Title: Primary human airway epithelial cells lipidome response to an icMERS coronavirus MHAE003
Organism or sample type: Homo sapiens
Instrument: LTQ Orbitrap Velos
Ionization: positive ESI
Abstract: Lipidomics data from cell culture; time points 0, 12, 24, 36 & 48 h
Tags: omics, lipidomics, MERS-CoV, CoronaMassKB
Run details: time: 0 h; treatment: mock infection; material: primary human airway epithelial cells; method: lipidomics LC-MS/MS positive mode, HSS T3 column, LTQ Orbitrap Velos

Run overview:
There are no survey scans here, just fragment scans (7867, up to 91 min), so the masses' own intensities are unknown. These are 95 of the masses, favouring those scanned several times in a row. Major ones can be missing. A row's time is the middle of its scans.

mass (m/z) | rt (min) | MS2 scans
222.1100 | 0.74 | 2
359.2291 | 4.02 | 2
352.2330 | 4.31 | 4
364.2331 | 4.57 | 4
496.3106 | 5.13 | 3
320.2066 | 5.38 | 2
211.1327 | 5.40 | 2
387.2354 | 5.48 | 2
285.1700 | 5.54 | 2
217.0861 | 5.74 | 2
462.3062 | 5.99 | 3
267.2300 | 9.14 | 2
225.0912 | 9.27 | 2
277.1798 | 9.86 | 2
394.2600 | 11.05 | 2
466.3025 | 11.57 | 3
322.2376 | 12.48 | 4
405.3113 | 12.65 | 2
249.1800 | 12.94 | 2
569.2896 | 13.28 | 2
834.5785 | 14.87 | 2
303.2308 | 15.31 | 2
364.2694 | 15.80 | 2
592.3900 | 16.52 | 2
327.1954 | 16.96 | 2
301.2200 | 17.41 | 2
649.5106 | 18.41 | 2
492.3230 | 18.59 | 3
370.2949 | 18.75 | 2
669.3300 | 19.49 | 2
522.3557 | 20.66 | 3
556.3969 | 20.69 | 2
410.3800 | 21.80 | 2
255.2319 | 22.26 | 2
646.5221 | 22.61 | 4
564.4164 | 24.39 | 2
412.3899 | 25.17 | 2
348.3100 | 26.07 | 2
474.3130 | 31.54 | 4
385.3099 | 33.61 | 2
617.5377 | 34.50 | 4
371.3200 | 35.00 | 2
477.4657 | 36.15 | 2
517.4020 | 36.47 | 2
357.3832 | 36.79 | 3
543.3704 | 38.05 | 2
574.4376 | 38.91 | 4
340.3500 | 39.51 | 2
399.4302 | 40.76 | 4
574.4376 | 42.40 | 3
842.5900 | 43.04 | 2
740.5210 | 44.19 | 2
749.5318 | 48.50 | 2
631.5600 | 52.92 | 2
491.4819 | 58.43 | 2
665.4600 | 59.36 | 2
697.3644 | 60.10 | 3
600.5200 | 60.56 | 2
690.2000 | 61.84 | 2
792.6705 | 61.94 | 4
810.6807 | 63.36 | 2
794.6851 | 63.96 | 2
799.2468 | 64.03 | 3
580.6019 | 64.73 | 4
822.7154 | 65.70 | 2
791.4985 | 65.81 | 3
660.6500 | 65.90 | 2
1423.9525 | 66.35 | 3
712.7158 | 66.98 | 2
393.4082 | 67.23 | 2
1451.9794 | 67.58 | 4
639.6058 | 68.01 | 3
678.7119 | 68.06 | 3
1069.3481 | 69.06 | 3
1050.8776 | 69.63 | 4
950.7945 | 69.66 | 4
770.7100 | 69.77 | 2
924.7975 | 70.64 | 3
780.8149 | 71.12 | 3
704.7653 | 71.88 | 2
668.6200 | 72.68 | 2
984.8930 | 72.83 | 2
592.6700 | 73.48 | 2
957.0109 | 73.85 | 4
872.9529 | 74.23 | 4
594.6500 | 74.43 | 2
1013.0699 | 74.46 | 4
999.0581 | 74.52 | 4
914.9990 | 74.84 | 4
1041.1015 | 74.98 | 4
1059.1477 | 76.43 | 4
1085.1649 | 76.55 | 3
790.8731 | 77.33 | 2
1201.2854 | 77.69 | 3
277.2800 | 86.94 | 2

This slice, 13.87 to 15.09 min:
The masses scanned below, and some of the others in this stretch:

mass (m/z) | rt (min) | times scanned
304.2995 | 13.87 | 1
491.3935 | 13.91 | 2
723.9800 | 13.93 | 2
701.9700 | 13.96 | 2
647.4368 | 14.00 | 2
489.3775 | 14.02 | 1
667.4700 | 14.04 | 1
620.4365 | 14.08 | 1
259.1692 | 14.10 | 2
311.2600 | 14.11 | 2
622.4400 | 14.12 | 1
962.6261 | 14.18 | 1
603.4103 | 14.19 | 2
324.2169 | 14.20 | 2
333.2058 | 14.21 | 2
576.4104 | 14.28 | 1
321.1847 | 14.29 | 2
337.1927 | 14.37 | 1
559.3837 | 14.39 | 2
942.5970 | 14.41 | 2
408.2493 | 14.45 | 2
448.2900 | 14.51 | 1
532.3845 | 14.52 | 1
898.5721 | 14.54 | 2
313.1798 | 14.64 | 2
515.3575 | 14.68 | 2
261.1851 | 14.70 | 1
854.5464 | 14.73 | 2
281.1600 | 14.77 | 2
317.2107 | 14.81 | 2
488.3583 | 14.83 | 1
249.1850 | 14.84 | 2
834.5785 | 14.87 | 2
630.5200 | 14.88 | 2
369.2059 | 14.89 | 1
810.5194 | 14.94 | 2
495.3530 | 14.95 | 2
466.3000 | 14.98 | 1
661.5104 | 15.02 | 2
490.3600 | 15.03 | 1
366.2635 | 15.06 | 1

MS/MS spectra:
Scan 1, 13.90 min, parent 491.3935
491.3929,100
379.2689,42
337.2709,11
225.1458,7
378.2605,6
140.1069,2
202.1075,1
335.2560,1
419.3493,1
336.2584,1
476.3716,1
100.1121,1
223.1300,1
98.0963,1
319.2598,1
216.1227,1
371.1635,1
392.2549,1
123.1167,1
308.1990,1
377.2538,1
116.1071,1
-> Formula candidates: C28H51N4O3+, score 0.09. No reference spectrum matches.

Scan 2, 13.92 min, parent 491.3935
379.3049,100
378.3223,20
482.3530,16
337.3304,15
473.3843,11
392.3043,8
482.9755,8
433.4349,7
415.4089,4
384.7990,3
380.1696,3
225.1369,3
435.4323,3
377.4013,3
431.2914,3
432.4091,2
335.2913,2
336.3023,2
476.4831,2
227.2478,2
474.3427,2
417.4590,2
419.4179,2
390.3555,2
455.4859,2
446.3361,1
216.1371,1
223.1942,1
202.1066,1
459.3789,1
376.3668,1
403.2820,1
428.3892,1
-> Best ion formula, uncertain: C27H55O7+. (p = 0.58).
Peak formulas, by exact mass: m/z 473.3843 C27H53O6+ loss of H2O | m/z 379.3049 C20H43O6+ loss of C7H12O

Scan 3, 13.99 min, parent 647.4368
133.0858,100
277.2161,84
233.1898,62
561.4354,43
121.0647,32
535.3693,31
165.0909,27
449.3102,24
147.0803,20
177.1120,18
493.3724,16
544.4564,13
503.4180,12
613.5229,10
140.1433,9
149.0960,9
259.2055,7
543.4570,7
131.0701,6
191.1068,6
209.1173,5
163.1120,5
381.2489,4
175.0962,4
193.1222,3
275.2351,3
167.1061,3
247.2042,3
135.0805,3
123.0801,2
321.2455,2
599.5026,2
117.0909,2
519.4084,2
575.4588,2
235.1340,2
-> Ion C34H63O11+, likely [M+H]+ of C34H62O11; structure open. (p = 0.92).
Peak formulas, by exact mass: m/z 561.4354 C31H61O8+ loss of C3H2O3 | m/z 493.3724 C26H53O8+ loss of C8H10O3 | m/z 449.3102 C23H45O8+ loss of C11H18O3 | m/z 381.2489 C18H37O8+ | m/z 277.2161 C18H29O2+ | m/z 259.2055 C18H27O+ | m/z 233.1898 C16H25O+ | m/z 209.1173 C12H17O3+ | m/z 191.1068 C12H15O2+ | m/z 177.1120 C8H17O4+ | m/z 165.0909 C10H13O2+ | m/z 163.1120 C11H15O+ | m/z 149.0960 C10H13O+ | m/z 147.0803 C10H11O+ | m/z 133.0858 C6H13O3+ | m/z 131.0701 C6H11O3+ | m/z 121.0647 C8H9O+
Possible structures for C34H62O11 [M+H]+ (probability): Oxtoxynol-10, CC(C)(C)CC(C)(C)c1ccc(OCCOCCOCCOCCOCCOCCOCCOCCOCCOCCO)cc1, p=0.45 | CCCCCCCCc1ccc(OCCOCCOCCOCCOCCOCCOCCOCCOCCOCCO)cc1, p=0.10 | CC(C)(C)CC(C)(C)c1ccccc1OCCOCCOCCOCCOCCOCCOCCOCCOCCOCCO, p=0.04 | none of these, p=0.41

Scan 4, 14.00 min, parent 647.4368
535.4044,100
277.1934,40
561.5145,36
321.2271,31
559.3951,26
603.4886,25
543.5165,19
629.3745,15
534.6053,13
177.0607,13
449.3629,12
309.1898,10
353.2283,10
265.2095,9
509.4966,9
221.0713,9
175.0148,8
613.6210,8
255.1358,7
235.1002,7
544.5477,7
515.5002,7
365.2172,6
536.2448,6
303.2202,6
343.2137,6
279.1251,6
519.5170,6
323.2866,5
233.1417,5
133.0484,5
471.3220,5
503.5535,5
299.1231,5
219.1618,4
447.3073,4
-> The ion is C34H63O11+. A better scan would help confirm this.

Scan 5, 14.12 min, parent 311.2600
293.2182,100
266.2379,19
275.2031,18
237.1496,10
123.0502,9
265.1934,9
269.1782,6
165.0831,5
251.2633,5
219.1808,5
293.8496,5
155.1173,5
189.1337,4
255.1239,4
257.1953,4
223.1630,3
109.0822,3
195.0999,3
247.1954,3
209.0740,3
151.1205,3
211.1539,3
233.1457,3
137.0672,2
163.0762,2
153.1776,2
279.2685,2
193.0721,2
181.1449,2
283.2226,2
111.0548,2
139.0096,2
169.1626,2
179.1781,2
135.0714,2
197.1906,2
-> Best ion formula, uncertain: C19H35O3+. A better scan would help confirm this. Much of the strong signal is not assigned to this ion.

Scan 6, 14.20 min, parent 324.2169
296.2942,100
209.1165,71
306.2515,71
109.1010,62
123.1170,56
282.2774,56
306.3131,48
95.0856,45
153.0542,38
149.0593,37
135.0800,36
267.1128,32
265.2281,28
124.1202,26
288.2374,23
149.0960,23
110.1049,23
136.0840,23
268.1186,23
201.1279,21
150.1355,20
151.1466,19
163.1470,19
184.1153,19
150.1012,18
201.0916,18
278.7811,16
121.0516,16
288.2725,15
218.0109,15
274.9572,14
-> Best ion formula, uncertain: C18H30NO4+.

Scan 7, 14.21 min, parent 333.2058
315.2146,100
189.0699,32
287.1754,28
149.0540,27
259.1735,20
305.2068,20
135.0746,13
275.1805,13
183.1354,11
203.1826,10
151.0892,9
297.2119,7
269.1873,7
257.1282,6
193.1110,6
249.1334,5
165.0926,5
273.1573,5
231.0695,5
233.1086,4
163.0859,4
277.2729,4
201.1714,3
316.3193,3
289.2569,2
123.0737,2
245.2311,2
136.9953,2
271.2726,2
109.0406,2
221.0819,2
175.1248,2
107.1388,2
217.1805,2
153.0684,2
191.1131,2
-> The ion is C20H29O4+. A better scan would help confirm this. Much of the strong signal is not assigned to this ion.

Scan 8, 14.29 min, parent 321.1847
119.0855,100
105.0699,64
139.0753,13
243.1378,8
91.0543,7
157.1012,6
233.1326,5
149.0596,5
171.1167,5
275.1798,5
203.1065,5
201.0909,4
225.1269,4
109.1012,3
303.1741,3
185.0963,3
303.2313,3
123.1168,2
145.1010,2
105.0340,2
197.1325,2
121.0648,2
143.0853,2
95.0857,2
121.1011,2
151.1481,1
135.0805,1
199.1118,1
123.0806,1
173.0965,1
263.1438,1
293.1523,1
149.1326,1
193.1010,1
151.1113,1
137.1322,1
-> The ion is C22H25O2+. (p = 1.00).
Peak formulas, by exact mass: m/z 275.1798 C21H23+ loss of CH2O2 | m/z 243.1378 C16H19O2+ loss of C6H6 | m/z 233.1326 C18H17+ loss of C4H8O2 | m/z 203.1065 C13H15O2+ loss of C9H10 | m/z 171.1167 C13H15+ loss of C9H10O2 | m/z 157.1012 C12H13+ loss of C10H12O2 | m/z 149.0596 C9H9O2+ loss of C13H16 | m/z 139.0753 C8H11O2+ loss of C14H14 | m/z 119.0855 C9H11+ | m/z 105.0699 C8H9+ | m/z 91.0543 C7H7+

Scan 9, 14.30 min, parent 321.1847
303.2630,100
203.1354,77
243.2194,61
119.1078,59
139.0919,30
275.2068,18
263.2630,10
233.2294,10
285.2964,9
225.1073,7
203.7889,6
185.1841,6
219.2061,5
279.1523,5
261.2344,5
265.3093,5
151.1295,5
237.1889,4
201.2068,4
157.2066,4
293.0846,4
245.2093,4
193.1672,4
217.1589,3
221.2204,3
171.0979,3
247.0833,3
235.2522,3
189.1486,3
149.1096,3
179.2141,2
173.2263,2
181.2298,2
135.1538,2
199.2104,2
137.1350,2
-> The ion is C22H25O2+. A better scan would help confirm this. Much of the strong signal is not assigned to this ion.

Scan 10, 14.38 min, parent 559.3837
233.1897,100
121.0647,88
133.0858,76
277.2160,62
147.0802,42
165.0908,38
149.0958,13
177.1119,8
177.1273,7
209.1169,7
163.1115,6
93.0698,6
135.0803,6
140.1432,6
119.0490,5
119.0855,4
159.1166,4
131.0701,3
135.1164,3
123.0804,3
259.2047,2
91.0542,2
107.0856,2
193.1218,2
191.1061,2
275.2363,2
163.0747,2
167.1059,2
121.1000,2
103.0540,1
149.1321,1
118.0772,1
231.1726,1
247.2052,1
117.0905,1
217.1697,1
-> The ion is C30H55O9+. (p = 0.95).
Peak formulas, by exact mass: m/z 277.2160 C18H29O2+ | m/z 233.1897 C16H25O+ | m/z 209.1169 C12H17O3+ | m/z 177.1273 C12H17O+ | m/z 177.1119 C8H17O4+ | m/z 165.0908 C10H13O2+ | m/z 163.1115 C11H15O+ | m/z 149.0958 C10H13O+ | m/z 147.0802 C10H11O+ | m/z 135.0803 C9H11O+ | m/z 133.0858 C6H13O3+ | m/z 121.0647 C8H9O+ | m/z 119.0490 C8H7O+ | m/z 93.0698 C7H9+

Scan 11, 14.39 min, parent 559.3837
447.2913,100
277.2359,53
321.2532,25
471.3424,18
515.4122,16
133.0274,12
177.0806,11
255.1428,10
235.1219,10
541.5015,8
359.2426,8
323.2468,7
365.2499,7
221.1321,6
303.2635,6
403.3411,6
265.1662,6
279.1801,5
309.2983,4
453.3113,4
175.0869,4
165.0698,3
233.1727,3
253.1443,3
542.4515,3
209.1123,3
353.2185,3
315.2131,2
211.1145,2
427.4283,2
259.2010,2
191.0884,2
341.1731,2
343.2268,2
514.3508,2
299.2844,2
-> The ion is C30H55O9+. A better scan would help confirm this.

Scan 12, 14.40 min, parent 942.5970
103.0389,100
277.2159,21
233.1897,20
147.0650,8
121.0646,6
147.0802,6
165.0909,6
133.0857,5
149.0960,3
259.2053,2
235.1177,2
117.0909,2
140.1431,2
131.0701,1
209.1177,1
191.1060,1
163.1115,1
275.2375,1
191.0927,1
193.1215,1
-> Ion C46H88NO18+, likely [M+NH4]+ of C46H84O18; structure open. (p = 0.93).
Peak formulas, by exact mass: m/z 277.2159 C18H29O2+ | m/z 233.1897 C16H25O+ | m/z 165.0909 C10H13O2+ | m/z 147.0802 C10H11O+ | m/z 147.0650 C6H11O4+ | m/z 133.0857 C6H13O3+ | m/z 121.0646 C8H9O+ | m/z 103.0389 C4H7O3+
Possible structures for C46H84O18 [M+NH4]+ (probability): CCCCCCCCc1ccc(OCCOCCOCCOCCOCCOCCOCCOCCOCCOCCOCCOCCOCCOCCOCCOCC(=O)O)cc1, p=0.31 | CC(C)(C)CC(C)(C)c1ccc(OCCOCCOCCOCCOCCOCCOCCOCCOCCOCCOCCOCCOCCOCCOCCOCC(=O)O)cc1 (in silico), p=0.12 | none of these, p=0.57

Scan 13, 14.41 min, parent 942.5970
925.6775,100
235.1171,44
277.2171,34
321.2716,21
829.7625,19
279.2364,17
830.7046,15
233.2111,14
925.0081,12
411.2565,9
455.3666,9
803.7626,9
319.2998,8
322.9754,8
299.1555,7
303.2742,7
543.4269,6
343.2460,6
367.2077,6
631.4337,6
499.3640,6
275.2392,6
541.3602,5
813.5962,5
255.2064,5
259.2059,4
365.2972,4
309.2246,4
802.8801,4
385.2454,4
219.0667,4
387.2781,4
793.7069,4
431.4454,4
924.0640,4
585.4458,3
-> The ion is C46H88NO18+. A better scan would help confirm this. Much of the strong signal is not assigned to this ion.

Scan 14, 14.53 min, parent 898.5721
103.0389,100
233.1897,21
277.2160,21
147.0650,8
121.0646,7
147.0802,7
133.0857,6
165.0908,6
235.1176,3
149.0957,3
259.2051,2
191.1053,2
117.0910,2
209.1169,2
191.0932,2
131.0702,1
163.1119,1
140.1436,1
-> Ion C44H84NO17+, likely [M+NH4]+ of C44H80O17; structure open. (p = 0.97).
Peak formulas, by exact mass: m/z 277.2160 C18H29O2+ | m/z 233.1897 C16H25O+ | m/z 165.0908 C10H13O2+ | m/z 147.0802 C10H11O+ | m/z 147.0650 C6H11O4+ | m/z 133.0857 C6H13O3+ | m/z 121.0646 C8H9O+ | m/z 103.0389 C4H7O3+
Possible structures for C44H80O17 [M+NH4]+ (probability): CCCCCCCCc1ccc(OCCOCCOCCOCCOCCOCCOCCOCCOCCOCCOCCOCCOCCOCCOCC(=O)O)cc1, p=0.26 | CC(C)(C)CC(C)(C)c1ccc(OCCOCCOCCOCCOCCOCCOCCOCCOCCOCCOCCOCCOCCOCCOCC(=O)O)cc1 (in silico), p=0.09 | none of these, p=0.65

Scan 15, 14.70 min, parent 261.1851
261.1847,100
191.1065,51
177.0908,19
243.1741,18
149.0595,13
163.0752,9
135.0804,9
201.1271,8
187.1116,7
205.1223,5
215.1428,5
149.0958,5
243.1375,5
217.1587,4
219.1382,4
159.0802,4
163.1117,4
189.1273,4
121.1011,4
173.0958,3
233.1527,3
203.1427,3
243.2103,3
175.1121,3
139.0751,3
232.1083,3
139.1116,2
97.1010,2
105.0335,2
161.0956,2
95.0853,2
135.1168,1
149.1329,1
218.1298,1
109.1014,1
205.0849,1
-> Ion C17H25O2+, likely [M+H]+ of C17H24O2; structure open. (p = 0.85).
Peak formulas, by exact mass: m/z 261.1847 C17H25O2+ precursor | m/z 243.1741 C17H23O+ loss of H2O | m/z 233.1527 C15H21O2+ loss of C2H4 | m/z 219.1382 C14H19O2+ loss of C3H6 | m/z 217.1587 C15H21O+ loss of C2H4O | m/z 215.1428 C15H19O+ loss of C2H6O | m/z 205.1223 C13H17O2+ loss of C4H8 | m/z 203.1427 C14H19O+ loss of C3H6O | m/z 201.1271 C14H17O+ loss of C3H8O | m/z 191.1065 C12H15O2+ loss of C5H10 | m/z 189.1273 C13H17O+ loss of C4H8O | m/z 187.1116 C13H15O+ loss of C4H10O | m/z 177.0908 C11H13O2+ loss of C6H12 | m/z 175.1121 C12H15O+ loss of C5H10O | m/z 173.0958 C12H13O+ loss of C5H12O | m/z 163.1117 C11H15O+ loss of C6H10O | m/z 163.0752 C10H11O2+ loss of C7H14 | m/z 159.0802 C11H11O+ loss of C6H14O | m/z 149.0958 C10H13O+ loss of C7H12O | m/z 149.0595 C9H9O2+ loss of C8H16 | m/z 139.1116 C9H15O+ loss of C8H10O | m/z 139.0751 C8H11O2+ loss of C9H14 | m/z 135.0804 C9H11O+ loss of C8H14O | m/z 121.1011 C9H13+ loss of C8H12O2

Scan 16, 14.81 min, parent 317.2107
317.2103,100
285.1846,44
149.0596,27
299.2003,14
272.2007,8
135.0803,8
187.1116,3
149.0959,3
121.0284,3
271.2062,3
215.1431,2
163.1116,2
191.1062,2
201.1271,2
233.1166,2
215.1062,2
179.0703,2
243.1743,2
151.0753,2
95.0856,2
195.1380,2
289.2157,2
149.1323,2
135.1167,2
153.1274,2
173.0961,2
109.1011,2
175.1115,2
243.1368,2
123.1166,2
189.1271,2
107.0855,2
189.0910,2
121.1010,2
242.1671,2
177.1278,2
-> The ion is C20H29O3+. (p = 1.00).
Peak formulas, by exact mass: m/z 317.2103 C20H29O3+ precursor | m/z 299.2003 C20H27O2+ loss of H2O | m/z 289.2157 C19H29O2+ loss of CO | m/z 285.1846 C19H25O2+ loss of CH4O | m/z 271.2062 C19H27O+ loss of CH2O2 | m/z 243.1743 C17H23O+ loss of C3H6O2 | m/z 233.1166 C14H17O3+ loss of C6H12 | m/z 215.1431 C15H19O+ loss of C5H10O2 | m/z 215.1062 C14H15O2+ loss of C6H14O | m/z 201.1271 C14H17O+ loss of C6H12O2 | m/z 195.1380 C12H19O2+ loss of C8H10O | m/z 191.1062 C12H15O2+ loss of C8H14O | m/z 187.1116 C13H15O+ loss of C7H14O2 | m/z 179.0703 C10H11O3+ loss of C10H18 | m/z 175.1115 C12H15O+ loss of C8H14O2 | m/z 173.0961 C12H13O+ loss of C8H16O2 | m/z 163.1116 C11H15O+ loss of C9H14O2 | m/z 153.1274 C10H17O+ loss of C10H12O2 | m/z 151.0753 C9H11O2+ loss of C11H18O | m/z 149.1323 C11H17+ loss of C9H12O3 | m/z 149.0959 C10H13O+ loss of C10H16O2 | m/z 149.0596 C9H9O2+ loss of C11H20O | m/z 135.1167 C10H15+ loss of C10H14O3 | m/z 135.0803 C9H11O+ loss of C11H18O2 | m/z 121.0284 C7H5O2+ loss of C13H24O | m/z 109.1011 C8H13+ | m/z 95.0856 C7H11+

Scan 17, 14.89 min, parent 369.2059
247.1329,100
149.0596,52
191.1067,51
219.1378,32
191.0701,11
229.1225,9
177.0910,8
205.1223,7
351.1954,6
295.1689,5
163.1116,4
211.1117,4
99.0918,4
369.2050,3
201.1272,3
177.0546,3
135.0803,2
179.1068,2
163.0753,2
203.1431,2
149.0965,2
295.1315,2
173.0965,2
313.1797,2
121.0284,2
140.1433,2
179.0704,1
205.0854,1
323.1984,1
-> Best ion formula, uncertain: C23H29O4+. (p = 0.78).
Peak formulas, by exact mass: m/z 369.2050 C23H29O4+ precursor | m/z 351.1954 C23H27O3+ loss of H2O | m/z 295.1689 C20H23O2+ loss of C3H6O2 | m/z 247.1329 C15H19O3+ loss of C8H10O | m/z 229.1225 C15H17O2+ loss of C8H12O2 | m/z 219.1378 C14H19O2+ loss of C9H10O2 | m/z 211.1117 C15H15O+ loss of C8H14O3 | m/z 205.1223 C13H17O2+ loss of C10H12O2 | m/z 191.1067 C12H15O2+ loss of C11H14O2 | m/z 191.0701 C11H11O3+ loss of C12H18O | m/z 177.0910 C11H13O2+ loss of C12H16O2 | m/z 163.1116 C11H15O+ | m/z 149.0596 C9H9O2+

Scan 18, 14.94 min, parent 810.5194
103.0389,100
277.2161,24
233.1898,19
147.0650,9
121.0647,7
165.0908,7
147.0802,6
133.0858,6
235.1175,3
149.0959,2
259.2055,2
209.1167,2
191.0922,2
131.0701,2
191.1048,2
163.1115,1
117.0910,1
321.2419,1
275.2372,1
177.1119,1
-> Ion C40H76NO15+, likely [M+NH4]+ of C40H72O15; structure open. (p = 0.98). Likely class: Benzene and substituted derivatives.
Peak formulas, by exact mass: m/z 277.2161 C18H29O2+ | m/z 233.1898 C16H25O+ | m/z 165.0908 C10H13O2+ | m/z 147.0802 C10H11O+ | m/z 147.0650 C6H11O4+ | m/z 133.0858 C6H13O3+ | m/z 121.0647 C8H9O+ | m/z 103.0389 C4H7O3+
Possible structures for C40H72O15 [M+NH4]+ (probability): CCCCCCCCc1ccc(OCCOCCOCCOCCOCCOCCOCCOCCOCCOCCOCCOCCOCC(=O)O)cc1, p=0.25 | CC(C)(C)CC(C)(C)c1ccc(OCCOCCOCCOCCOCCOCCOCCOCCOCCOCCOCCOCCOCC(=O)O)cc1 (in silico), p=0.13 | none of these, p=0.62

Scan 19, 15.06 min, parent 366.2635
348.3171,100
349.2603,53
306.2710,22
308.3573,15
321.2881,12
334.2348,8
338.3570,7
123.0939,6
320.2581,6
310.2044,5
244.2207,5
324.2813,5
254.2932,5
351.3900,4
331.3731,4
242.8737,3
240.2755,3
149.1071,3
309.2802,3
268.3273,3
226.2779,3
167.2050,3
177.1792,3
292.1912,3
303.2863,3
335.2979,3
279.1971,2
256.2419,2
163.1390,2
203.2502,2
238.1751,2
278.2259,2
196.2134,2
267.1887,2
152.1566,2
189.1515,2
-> Best ion formula, uncertain: C21H36NO4+. A better scan would help confirm this. Much of the strong signal is not assigned to this ion.

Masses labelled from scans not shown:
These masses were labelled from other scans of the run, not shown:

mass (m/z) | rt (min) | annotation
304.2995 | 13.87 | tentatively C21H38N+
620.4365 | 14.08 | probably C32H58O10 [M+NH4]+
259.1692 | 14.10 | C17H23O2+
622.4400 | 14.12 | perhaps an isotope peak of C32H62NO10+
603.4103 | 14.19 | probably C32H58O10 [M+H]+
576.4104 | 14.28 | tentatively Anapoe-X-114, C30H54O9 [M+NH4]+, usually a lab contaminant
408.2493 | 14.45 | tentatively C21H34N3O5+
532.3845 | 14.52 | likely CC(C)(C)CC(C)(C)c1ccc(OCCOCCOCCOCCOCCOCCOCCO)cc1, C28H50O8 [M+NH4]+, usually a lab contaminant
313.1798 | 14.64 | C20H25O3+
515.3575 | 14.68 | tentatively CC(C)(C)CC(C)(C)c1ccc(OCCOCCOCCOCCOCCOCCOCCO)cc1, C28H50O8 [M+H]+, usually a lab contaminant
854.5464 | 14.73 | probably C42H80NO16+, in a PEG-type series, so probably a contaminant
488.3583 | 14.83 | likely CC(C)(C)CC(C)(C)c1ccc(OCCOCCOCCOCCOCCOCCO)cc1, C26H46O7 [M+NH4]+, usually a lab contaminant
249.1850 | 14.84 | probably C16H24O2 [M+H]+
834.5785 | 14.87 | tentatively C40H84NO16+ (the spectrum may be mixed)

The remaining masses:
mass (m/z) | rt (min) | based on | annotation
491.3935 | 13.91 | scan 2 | tentatively C27H55O7+
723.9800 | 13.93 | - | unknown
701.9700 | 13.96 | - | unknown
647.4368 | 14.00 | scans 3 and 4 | probably C34H62O11 [M+H]+
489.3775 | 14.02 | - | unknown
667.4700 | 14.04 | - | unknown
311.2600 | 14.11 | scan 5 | tentatively C19H35O3+ (the spectrum may be mixed)
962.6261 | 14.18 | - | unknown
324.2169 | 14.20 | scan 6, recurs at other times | tentatively C18H30NO4+ (perhaps background, or a peak's tail)
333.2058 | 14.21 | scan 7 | probably C20H29O4+ (the spectrum may be mixed)
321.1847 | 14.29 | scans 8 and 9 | C22H25O2+
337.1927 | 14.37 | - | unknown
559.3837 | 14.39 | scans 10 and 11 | C30H55O9+
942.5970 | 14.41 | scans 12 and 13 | probably C46H84O18 [M+NH4]+, in a PEG-type series, so probably a contaminant
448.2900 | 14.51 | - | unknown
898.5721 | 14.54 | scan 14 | probably C44H80O17 [M+NH4]+, in a PEG-type series, so probably a contaminant
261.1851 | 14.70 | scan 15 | probably C17H24O2 [M+H]+
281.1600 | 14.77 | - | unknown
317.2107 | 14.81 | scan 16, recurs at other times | C20H29O3+ (perhaps background, or a peak's tail)
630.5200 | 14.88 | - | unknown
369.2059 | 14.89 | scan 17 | tentatively C23H29O4+
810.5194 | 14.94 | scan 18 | probably C40H72O15 [M+NH4]+, in a PEG-type series, so probably a contaminant
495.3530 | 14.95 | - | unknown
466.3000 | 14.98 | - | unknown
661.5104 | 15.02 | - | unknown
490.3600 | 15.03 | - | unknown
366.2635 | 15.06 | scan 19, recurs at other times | tentatively C21H36NO4+ (the spectrum may be mixed) (perhaps background, or a peak's tail)